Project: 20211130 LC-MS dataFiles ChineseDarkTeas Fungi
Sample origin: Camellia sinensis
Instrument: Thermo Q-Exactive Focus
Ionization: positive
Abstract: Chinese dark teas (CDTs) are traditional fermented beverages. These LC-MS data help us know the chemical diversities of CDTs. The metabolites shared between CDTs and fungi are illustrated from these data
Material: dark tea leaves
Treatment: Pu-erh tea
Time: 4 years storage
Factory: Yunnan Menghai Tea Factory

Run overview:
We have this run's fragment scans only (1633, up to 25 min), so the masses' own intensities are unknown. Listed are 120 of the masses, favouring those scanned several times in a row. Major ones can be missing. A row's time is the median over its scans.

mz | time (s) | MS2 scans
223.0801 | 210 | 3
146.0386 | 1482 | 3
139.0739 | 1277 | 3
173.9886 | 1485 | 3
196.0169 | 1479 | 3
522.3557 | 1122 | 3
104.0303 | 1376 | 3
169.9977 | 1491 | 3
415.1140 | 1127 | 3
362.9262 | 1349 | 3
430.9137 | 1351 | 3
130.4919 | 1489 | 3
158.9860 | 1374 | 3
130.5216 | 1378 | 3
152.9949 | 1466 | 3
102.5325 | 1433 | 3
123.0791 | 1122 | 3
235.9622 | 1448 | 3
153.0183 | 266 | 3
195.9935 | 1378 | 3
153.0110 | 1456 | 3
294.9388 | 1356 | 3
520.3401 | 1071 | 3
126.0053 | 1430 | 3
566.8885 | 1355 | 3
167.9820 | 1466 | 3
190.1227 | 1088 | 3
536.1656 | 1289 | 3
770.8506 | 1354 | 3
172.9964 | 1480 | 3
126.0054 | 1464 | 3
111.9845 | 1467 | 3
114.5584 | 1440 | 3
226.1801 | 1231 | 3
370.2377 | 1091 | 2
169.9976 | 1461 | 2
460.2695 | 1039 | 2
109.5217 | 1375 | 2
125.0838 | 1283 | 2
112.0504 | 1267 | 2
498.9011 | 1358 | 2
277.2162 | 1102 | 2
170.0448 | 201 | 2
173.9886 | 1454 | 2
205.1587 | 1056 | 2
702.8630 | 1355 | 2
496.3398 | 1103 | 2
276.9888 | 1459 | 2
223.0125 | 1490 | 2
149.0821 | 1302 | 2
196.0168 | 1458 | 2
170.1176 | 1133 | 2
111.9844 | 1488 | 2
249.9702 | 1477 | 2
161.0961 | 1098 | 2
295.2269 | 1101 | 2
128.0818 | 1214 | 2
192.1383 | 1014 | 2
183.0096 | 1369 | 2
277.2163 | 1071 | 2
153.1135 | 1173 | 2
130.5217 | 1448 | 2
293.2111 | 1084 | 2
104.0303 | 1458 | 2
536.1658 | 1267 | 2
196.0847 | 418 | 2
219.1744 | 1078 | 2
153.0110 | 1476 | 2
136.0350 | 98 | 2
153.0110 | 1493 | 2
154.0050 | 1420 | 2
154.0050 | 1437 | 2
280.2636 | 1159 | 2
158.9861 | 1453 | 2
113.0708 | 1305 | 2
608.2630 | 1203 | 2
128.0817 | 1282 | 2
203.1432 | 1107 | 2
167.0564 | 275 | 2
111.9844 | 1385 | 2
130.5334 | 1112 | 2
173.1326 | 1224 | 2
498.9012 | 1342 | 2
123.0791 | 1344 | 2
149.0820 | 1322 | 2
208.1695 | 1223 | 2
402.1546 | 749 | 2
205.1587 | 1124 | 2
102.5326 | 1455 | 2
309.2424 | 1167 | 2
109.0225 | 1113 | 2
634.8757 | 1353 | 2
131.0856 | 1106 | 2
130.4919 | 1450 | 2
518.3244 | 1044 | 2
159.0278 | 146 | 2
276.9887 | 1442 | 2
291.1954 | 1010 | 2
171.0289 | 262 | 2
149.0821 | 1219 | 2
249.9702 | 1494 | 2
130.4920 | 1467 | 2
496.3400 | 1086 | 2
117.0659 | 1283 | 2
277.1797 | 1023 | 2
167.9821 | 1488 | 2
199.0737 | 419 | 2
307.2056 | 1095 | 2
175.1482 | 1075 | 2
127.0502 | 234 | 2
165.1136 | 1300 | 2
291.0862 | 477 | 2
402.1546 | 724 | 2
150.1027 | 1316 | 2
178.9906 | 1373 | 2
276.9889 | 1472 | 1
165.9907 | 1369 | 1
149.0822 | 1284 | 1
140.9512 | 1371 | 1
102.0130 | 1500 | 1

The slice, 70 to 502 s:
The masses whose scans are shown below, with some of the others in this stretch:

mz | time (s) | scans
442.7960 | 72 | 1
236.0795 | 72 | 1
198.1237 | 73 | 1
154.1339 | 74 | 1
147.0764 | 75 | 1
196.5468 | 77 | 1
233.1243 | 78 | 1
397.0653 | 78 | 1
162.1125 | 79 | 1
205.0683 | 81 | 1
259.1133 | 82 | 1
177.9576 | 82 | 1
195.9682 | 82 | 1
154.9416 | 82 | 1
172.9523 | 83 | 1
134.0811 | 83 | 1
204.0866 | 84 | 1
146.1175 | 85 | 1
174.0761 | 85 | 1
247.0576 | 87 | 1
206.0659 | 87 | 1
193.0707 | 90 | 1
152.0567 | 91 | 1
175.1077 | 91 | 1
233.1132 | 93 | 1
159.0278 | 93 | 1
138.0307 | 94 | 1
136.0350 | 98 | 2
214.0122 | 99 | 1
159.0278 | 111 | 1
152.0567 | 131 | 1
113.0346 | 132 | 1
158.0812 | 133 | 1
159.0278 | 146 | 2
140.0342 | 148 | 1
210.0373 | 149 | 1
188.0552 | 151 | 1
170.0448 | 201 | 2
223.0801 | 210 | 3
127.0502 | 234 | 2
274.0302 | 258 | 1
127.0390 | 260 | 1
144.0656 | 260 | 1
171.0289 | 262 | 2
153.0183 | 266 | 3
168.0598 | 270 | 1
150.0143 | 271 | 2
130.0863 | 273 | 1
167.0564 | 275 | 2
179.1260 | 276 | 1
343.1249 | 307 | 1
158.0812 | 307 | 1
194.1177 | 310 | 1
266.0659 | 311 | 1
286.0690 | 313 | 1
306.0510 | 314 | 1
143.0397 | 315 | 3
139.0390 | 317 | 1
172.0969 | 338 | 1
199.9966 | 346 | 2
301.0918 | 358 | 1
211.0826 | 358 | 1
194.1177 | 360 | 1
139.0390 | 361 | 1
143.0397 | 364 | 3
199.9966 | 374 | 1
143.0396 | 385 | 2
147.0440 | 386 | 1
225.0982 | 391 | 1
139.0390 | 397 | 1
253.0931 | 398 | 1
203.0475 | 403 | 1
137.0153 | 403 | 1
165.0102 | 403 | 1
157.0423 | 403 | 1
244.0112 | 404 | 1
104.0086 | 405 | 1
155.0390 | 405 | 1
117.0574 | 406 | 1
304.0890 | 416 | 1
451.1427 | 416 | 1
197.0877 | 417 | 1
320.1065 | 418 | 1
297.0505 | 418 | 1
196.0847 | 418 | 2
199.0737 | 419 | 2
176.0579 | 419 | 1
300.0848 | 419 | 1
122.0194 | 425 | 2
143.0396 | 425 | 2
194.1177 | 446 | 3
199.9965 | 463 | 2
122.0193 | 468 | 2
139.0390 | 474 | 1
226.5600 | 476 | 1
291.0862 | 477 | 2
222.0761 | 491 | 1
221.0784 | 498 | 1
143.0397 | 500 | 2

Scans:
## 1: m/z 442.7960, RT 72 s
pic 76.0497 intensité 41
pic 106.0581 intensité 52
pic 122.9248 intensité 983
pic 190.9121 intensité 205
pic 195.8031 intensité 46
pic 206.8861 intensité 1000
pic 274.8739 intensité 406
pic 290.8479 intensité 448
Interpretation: Reads as inorganic or metal-containing ion. Estimated probability 0.80.

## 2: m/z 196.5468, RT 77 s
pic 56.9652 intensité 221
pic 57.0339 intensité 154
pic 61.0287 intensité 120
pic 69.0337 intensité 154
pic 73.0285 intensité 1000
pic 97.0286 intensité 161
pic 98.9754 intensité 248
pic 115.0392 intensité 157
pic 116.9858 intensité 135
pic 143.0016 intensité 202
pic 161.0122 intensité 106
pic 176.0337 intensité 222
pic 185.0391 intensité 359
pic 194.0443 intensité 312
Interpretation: No confident formula. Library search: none.

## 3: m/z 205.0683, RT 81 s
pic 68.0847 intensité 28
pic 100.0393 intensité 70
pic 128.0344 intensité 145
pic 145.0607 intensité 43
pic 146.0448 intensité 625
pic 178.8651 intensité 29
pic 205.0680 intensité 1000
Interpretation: Ion formula C6H14NaO6+; adduct and structure open. This ion alone may not settle the call.

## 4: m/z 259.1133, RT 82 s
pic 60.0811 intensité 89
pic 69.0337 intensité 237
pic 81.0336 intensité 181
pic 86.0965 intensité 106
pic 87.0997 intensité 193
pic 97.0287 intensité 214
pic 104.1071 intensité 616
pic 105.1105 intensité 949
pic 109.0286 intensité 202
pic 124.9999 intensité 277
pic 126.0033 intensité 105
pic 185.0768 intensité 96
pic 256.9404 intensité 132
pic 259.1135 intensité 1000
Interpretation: Ion formula C8H21NO6P+; adduct and structure open. What was isolated is the M+1 isotope of that ion. Estimated probability 0.96.

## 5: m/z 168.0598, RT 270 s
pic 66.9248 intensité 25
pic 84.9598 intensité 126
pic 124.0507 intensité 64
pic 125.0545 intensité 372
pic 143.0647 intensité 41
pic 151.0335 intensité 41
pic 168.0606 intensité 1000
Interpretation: Ion formula C6H7N4O2+; adduct and structure open. What was isolated is the M+1 isotope of that ion.

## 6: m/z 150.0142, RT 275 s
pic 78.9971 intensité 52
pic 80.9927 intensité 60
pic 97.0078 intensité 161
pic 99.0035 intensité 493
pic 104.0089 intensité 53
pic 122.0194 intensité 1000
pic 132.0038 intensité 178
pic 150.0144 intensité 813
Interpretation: Losses from the precursor: H2O to 132.0038, CO to 122.0194. No confident formula. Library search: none.

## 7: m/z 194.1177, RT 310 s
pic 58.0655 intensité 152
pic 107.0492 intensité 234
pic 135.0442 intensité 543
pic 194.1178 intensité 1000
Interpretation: Likely formula C11H16NO2 ([M]+, ion C11H16NO2+). Estimated probability 0.87.
Structure candidates for C11H16NO2 [M]+, most likely first:
(4-carboxyphenyl)methyl-trimethylazanium, C[N+](C)(C)Cc1ccc(C(=O)O)cc1 0.52
(3-carboxyphenyl)methyl-trimethylazanium, C[N+](C)(C)Cc1cccc(C(=O)O)c1 0.06
none of these 0.42
Peak assignments:
m/z 194.1178 C11H16NO2+ (precursor)
m/z 135.0442 C8H7O2+
m/z 107.0492 C7H7O+
m/z 58.0655 C3H8N+

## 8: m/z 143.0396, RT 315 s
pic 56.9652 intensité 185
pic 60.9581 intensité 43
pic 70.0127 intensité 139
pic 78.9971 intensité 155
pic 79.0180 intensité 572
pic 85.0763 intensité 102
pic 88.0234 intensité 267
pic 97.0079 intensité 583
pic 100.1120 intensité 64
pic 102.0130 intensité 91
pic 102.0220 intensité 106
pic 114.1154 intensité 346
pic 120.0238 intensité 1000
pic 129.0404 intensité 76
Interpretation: No confident formula. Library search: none.

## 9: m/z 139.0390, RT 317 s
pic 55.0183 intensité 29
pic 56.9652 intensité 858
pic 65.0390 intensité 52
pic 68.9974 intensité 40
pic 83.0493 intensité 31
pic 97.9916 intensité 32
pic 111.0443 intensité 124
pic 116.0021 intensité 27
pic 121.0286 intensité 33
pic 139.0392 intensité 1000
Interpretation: Likely formula C7H6O3 ([M+H]+, ion C7H7O3+).

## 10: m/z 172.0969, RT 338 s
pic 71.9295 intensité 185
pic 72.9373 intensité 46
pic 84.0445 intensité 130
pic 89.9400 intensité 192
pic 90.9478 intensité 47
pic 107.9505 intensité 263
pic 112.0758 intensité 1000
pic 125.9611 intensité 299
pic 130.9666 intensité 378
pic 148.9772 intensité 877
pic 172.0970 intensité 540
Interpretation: Ion formula probably C8H14NO3+. The call may need more than this one scan. Much of the strong signal is not assigned to this ion.

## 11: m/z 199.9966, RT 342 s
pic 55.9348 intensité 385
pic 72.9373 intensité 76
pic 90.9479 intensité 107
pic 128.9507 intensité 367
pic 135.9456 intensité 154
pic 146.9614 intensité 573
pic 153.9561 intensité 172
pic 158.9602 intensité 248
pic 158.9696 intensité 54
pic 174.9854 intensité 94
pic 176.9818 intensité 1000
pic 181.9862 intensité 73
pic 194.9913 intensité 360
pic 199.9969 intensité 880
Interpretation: Reads as inorganic or metal-containing ion. Estimated probability 0.80.

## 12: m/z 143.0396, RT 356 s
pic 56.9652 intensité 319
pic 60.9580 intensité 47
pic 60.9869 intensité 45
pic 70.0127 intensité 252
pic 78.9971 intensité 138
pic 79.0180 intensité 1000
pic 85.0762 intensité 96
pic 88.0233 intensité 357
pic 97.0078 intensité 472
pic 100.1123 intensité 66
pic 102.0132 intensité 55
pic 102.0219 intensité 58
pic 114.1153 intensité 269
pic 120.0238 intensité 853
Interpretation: No confident formula. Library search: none.

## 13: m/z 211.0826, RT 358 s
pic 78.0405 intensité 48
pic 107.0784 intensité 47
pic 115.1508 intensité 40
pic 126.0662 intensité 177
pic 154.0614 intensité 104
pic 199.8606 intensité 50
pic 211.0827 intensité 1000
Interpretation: [M+H]+ of C8H10N4O3; best candidate, uncertain: 1,3,7-trimethyluric acid, Cn1c(=O)c2c(nc(O)n2C)n(C)c1=O. Estimated probability 0.55.
Structure candidates for C8H10N4O3 [M+H]+, most likely first:
1,3,7-trimethyluric acid, Cn1c(=O)c2c(nc(O)n2C)n(C)c1=O 0.55
1,3,9-trimethyluric acid, Cn1c(=O)c2[nH]c(=O)n(C)c2n(C)c1=O 0.22
1,7,9-trimethyl-3H-purine-2,6,8-trione, Cn1c(=O)[nH]c2c(c1=O)n(C)c(=O)n2C 0.07
none of these 0.16
Peak assignments:
m/z 211.0827 C8H11N4O3+ (precursor)
m/z 154.0614 C6H8N3O2+
m/z 126.0662 C5H8N3O+

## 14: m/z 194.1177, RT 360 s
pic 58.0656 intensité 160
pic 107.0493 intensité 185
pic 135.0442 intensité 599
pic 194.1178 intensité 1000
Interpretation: Likely formula C11H16NO2 ([M]+, ion C11H16NO2+). Estimated probability 0.88.
Structure candidates for C11H16NO2 [M]+, most likely first:
(4-carboxyphenyl)methyl-trimethylazanium, C[N+](C)(C)Cc1ccc(C(=O)O)cc1 0.52
(3-carboxyphenyl)methyl-trimethylazanium, C[N+](C)(C)Cc1cccc(C(=O)O)c1 0.06
none of these 0.42
Peak assignments:
m/z 194.1178 C11H16NO2+ (precursor)
m/z 135.0442 C8H7O2+
m/z 107.0493 C7H7O+
m/z 58.0656 C3H8N+

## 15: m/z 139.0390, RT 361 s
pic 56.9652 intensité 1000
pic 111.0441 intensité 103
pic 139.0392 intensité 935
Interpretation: Ion formula C7H7O3+; adduct and structure open. A better scan would help confirm this.

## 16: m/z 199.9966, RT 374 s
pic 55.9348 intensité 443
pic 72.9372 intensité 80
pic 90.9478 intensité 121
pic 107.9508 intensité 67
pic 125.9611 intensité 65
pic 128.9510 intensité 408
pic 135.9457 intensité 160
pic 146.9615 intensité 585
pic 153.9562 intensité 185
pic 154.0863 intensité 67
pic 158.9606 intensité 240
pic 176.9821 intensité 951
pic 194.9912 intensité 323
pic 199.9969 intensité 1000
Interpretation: Reads as inorganic or metal-containing ion. Estimated probability 0.80.

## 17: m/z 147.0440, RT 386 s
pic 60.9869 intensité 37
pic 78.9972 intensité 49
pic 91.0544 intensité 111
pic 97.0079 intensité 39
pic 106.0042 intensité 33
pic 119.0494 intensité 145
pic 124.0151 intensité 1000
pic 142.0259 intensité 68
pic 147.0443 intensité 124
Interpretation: Ion formula C9H7O2+; adduct and structure open. Much of the strong signal is not assigned to this ion.

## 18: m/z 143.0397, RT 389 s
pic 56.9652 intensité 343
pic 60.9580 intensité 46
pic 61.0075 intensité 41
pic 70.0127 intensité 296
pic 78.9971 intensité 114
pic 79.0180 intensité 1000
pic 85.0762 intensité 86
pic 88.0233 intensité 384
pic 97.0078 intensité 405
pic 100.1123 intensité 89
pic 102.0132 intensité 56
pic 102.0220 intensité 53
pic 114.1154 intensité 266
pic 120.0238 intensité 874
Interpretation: No confident formula. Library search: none.

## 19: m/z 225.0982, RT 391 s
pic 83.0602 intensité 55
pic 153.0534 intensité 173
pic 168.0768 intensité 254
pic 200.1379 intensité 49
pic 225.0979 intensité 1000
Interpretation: [M+H]+ of C9H12N4O3; a weak lead is Theacrine, Cn1c(=O)c2c(n(C)c1=O)n(C)c(=O)n2C or something close to it. Estimated probability 0.51.
Structure candidates for C9H12N4O3 [M+H]+, most likely first:
Theacrine, Cn1c(=O)c2c(n(C)c1=O)n(C)c(=O)n2C 0.39
CN(C)c1noc2c1c(=O)n(C)c(=O)n2C 0.04
none of these 0.57
Peak assignments:
m/z 225.0979 C9H13N4O3+ (precursor)
m/z 168.0768 C7H10N3O2+
m/z 153.0534 C6H7N3O2+•
m/z 83.0602 C4H7N2+

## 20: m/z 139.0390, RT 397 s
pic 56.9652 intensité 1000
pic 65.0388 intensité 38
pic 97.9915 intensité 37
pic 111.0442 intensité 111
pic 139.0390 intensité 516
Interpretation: Ion formula probably C7H7O3+. Much of the strong signal is not assigned to this ion.

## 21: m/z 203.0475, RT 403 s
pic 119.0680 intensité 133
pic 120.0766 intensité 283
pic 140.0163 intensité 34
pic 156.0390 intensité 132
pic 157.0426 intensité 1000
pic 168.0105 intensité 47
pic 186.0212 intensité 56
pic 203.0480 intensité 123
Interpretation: Likely iron adduct ion: FeC6H15N2O2+. Estimated probability 0.87.

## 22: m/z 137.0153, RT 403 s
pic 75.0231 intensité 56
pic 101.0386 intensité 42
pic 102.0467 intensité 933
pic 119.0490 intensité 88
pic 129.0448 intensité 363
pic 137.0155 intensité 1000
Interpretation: Ion formula probably C8H6Cl+. Estimated probability 0.50.
Peak assignments:
m/z 137.0155 C8H6Cl+ (precursor)
m/z 102.0467 C8H6+•
m/z 101.0386 C8H5+

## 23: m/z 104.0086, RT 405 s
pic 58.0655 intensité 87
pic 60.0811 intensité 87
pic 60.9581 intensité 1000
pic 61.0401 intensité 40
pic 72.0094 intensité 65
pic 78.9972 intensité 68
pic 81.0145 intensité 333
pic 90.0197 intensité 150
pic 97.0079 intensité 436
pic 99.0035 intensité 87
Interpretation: No confident formula. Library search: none.

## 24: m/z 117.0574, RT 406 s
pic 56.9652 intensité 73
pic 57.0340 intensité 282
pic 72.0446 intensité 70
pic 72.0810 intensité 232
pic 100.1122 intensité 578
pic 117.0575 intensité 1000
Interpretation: No confident formula. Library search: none.

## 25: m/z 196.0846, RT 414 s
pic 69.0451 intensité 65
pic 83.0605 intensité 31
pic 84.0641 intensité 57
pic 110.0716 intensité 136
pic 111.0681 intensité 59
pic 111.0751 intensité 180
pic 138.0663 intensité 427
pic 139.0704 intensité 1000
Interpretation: By mass alone: 138.0663 C6H8N3O+, 110.0716 C5H8N3+, 69.0451 C3H5N2+. No confident formula. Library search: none.

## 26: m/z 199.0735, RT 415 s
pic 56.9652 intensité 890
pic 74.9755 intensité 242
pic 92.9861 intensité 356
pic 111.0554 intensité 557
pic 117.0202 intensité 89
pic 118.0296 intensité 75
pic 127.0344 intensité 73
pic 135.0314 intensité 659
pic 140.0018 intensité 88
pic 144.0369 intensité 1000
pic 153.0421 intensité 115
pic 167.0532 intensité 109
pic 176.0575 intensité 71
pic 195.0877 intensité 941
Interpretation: No confident formula. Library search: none.

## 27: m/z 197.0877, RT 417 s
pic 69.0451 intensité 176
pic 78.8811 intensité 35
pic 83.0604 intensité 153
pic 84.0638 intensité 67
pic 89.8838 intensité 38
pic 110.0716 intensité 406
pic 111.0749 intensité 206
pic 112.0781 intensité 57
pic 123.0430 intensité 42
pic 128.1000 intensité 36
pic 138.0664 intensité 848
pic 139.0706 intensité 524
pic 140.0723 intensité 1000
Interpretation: By mass alone: 110.0716 C5H8N3+, 69.0451 C3H5N2+. Possible markers: 110.0716 (histidine immonium). No confident formula. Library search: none.

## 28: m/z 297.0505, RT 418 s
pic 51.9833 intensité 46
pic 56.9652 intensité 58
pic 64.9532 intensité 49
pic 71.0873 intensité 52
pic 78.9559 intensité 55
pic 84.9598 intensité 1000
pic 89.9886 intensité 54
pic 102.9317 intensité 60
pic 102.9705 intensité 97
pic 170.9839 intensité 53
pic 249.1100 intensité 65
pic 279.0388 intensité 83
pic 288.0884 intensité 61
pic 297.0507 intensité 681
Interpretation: Reads as inorganic or metal-containing ion. Estimated probability 0.80.

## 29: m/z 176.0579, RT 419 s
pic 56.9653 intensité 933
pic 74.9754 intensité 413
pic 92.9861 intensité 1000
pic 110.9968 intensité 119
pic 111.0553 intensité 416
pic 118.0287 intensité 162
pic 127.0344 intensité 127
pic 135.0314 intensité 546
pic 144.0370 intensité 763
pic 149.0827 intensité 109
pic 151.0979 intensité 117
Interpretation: Likely calcium adduct ion: CaC3H12N4O2+. Estimated probability 0.56.

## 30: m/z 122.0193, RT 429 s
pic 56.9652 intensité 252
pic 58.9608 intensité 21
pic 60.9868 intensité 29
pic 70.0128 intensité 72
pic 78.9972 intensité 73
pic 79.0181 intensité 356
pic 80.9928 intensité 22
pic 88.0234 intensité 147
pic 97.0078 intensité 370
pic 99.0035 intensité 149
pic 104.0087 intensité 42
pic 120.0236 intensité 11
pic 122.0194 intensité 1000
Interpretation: Losses from the precursor: H2O to 104.0087. No confident formula. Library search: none.

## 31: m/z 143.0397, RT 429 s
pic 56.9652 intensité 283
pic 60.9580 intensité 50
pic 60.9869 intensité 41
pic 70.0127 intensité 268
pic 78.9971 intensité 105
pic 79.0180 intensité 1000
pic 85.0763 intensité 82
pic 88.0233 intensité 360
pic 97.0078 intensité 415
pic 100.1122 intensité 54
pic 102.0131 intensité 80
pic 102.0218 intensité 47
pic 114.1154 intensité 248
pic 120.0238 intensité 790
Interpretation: No confident formula. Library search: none.

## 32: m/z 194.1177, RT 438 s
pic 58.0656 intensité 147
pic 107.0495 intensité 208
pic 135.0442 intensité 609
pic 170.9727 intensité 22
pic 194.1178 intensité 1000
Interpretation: Likely formula C11H16NO2 ([M]+, ion C11H16NO2+). Estimated probability 0.87.
Structure candidates for C11H16NO2 [M]+, most likely first:
(4-carboxyphenyl)methyl-trimethylazanium, C[N+](C)(C)Cc1ccc(C(=O)O)cc1 0.52
(3-carboxyphenyl)methyl-trimethylazanium, C[N+](C)(C)Cc1cccc(C(=O)O)c1 0.06
none of these 0.42
Peak assignments:
m/z 194.1178 C11H16NO2+ (precursor)
m/z 135.0442 C8H7O2+
m/z 107.0495 C7H7O+
m/z 58.0656 C3H8N+

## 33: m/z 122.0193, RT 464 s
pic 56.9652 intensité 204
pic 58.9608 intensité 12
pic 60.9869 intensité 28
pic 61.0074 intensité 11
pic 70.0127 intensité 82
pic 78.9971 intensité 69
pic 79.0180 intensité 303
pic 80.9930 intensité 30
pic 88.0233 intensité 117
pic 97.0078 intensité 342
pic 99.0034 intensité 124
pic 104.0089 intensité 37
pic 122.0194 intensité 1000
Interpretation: Losses from the precursor: H2O to 104.0089. No confident formula. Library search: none.

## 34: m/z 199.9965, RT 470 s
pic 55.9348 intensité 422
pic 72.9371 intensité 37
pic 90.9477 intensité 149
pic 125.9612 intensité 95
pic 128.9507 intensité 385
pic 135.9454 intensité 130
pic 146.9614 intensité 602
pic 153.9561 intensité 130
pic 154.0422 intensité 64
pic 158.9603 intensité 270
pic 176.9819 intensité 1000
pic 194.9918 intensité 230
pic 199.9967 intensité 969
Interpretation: Reads as inorganic or metal-containing ion. Estimated probability 0.80.

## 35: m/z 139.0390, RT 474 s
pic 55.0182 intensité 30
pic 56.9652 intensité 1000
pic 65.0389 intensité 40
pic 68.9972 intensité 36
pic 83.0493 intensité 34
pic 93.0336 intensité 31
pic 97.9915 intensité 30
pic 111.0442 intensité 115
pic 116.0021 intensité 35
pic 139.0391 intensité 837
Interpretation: Likely formula C7H6O3 ([M+H]+, ion C7H7O3+). Much of the strong signal is not assigned to this ion.

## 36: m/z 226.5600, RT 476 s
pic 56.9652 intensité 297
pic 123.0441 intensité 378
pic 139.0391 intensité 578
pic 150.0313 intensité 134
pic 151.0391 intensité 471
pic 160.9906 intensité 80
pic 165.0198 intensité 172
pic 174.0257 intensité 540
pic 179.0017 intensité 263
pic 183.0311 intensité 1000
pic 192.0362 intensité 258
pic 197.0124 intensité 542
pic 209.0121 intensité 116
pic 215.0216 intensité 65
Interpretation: No confident formula. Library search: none.

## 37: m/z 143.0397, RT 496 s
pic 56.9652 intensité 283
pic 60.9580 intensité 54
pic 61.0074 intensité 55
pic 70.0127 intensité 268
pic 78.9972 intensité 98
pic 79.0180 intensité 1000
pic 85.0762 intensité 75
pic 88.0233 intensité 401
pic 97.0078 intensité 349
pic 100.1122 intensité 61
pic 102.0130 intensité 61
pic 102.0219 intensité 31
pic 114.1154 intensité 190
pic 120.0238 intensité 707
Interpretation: No confident formula. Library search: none.

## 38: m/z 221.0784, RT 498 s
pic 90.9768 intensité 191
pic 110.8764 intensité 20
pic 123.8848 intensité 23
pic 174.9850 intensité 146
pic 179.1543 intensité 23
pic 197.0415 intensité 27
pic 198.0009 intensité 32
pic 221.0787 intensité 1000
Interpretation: Ion formula probably C10H14NaO4+. The call may need more than this one scan.

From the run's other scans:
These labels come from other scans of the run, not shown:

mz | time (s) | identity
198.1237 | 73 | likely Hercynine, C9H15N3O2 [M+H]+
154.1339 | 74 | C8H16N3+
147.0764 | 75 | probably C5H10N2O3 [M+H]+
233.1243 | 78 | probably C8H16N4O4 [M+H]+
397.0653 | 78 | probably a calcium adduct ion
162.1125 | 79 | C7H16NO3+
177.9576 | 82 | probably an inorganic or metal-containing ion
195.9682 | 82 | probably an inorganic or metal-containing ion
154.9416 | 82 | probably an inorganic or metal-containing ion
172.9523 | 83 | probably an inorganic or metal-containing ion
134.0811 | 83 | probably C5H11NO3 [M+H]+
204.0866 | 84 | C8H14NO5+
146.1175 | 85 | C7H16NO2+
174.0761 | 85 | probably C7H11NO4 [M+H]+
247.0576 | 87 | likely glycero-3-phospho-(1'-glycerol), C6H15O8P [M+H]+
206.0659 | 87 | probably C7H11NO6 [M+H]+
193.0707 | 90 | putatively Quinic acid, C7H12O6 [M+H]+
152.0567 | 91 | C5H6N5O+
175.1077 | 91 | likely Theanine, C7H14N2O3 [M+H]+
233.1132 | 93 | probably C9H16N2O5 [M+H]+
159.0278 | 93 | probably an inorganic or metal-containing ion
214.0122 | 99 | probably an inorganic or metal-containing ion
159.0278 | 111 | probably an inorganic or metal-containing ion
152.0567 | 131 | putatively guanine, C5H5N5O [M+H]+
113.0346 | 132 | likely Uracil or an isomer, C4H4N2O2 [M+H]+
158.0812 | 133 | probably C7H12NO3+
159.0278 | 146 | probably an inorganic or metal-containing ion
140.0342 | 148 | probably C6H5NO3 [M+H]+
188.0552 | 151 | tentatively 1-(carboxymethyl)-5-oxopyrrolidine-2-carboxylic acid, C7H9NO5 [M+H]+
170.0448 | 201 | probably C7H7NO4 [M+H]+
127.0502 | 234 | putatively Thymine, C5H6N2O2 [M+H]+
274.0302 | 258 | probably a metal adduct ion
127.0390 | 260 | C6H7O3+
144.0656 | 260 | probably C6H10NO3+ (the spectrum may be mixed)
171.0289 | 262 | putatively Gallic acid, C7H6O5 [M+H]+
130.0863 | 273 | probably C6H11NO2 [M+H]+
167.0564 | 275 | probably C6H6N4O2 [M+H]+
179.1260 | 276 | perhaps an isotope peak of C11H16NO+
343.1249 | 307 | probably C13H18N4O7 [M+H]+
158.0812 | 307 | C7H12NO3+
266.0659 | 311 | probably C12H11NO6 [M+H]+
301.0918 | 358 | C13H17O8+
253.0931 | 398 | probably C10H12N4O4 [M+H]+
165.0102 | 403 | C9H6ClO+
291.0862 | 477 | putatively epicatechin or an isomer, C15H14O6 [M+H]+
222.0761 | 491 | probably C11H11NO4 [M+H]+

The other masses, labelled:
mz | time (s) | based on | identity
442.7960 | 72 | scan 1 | probably an inorganic or metal-containing ion
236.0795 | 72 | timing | probably [M+K]+ of the molecule that gives 198.1237 (likely Hercynine)
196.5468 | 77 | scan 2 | no label
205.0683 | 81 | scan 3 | probably C6H14NaO6+
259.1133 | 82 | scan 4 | perhaps an isotope peak of C8H21NO6P+
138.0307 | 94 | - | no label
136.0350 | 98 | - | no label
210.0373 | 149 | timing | probably [M+Na]+ of the molecule that gives 188.0552 (C7H9NO5)
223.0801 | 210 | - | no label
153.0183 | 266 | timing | probably [M+H-H2O]+ of the molecule that gives 171.0289 (putatively Gallic acid)
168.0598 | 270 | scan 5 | perhaps an isotope peak of C6H7N4O2+
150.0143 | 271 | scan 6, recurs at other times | no label (perhaps background, or a peak's tail)
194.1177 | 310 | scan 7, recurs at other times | probably C11H16NO2 [M]+ (perhaps background, or a peak's tail)
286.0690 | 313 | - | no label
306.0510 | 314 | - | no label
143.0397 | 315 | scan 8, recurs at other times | no label (perhaps background, or a peak's tail)
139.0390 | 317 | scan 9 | probably C7H6O3 [M+H]+
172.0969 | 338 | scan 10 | tentatively C8H14NO3+ (the spectrum may be mixed)
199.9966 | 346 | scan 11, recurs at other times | probably an inorganic or metal-containing ion (perhaps background, or a peak's tail)
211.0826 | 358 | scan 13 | tentatively 1,3,7-trimethyluric acid, C8H10N4O3 [M+H]+
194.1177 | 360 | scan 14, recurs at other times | probably C11H16NO2 [M]+ (perhaps background, or a peak's tail)
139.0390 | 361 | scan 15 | probably C7H7O3+
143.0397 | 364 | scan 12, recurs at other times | no label (perhaps background, or a peak's tail)
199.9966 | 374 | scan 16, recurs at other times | probably an inorganic or metal-containing ion (perhaps background, or a peak's tail)
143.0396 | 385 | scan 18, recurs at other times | no label (perhaps background, or a peak's tail)
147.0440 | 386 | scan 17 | probably C9H7O2+ (the spectrum may be mixed)
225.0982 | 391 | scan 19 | tentatively Theacrine or an isomer, C9H12N4O3 [M+H]+
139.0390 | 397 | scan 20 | tentatively C7H7O3+ (the spectrum may be mixed)
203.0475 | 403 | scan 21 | probably an iron adduct ion
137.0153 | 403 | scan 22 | tentatively C8H6Cl+
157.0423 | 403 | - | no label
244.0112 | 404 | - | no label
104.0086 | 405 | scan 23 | no label
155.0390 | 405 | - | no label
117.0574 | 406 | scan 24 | no label
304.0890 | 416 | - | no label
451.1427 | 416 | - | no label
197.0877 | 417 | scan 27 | no label
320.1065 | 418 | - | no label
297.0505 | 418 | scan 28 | probably an inorganic or metal-containing ion
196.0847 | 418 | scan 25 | no label
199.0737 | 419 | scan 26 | no label
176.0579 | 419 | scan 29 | probably a calcium adduct ion
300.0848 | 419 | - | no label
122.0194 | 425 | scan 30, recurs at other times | no label (perhaps background, or a peak's tail)
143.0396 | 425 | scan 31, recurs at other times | no label (perhaps background, or a peak's tail)
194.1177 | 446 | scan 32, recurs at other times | probably C11H16NO2 [M]+ (perhaps background, or a peak's tail)
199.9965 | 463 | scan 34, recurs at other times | probably an inorganic or metal-containing ion (perhaps background, or a peak's tail)
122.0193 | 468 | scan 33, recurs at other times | no label (perhaps background, or a peak's tail)
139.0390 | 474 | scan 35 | probably C7H6O3 [M+H]+ (the spectrum may be mixed)
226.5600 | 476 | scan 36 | no label
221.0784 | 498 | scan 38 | tentatively C10H14NaO4+
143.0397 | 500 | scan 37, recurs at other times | no label (perhaps background, or a peak's tail)

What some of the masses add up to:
- At 73 s, 2 masses probably come from one molecule, likely Hercynine (C9H15N3O2): 198.1237 [M+H]+ and 236.0795 [M+K]+.
- At 151 s, 2 masses probably come from one molecule, tentatively 1-(carboxymethyl)-5-oxopyrrolidine-2-carboxylic acid (C7H9NO5): 188.0552 [M+H]+ and 210.0373 [M+Na]+.
- At 262 s, 2 masses probably come from one molecule, putatively Gallic acid (C7H6O5): 171.0289 [M+H]+ and 153.0183 [M+H-H2O]+.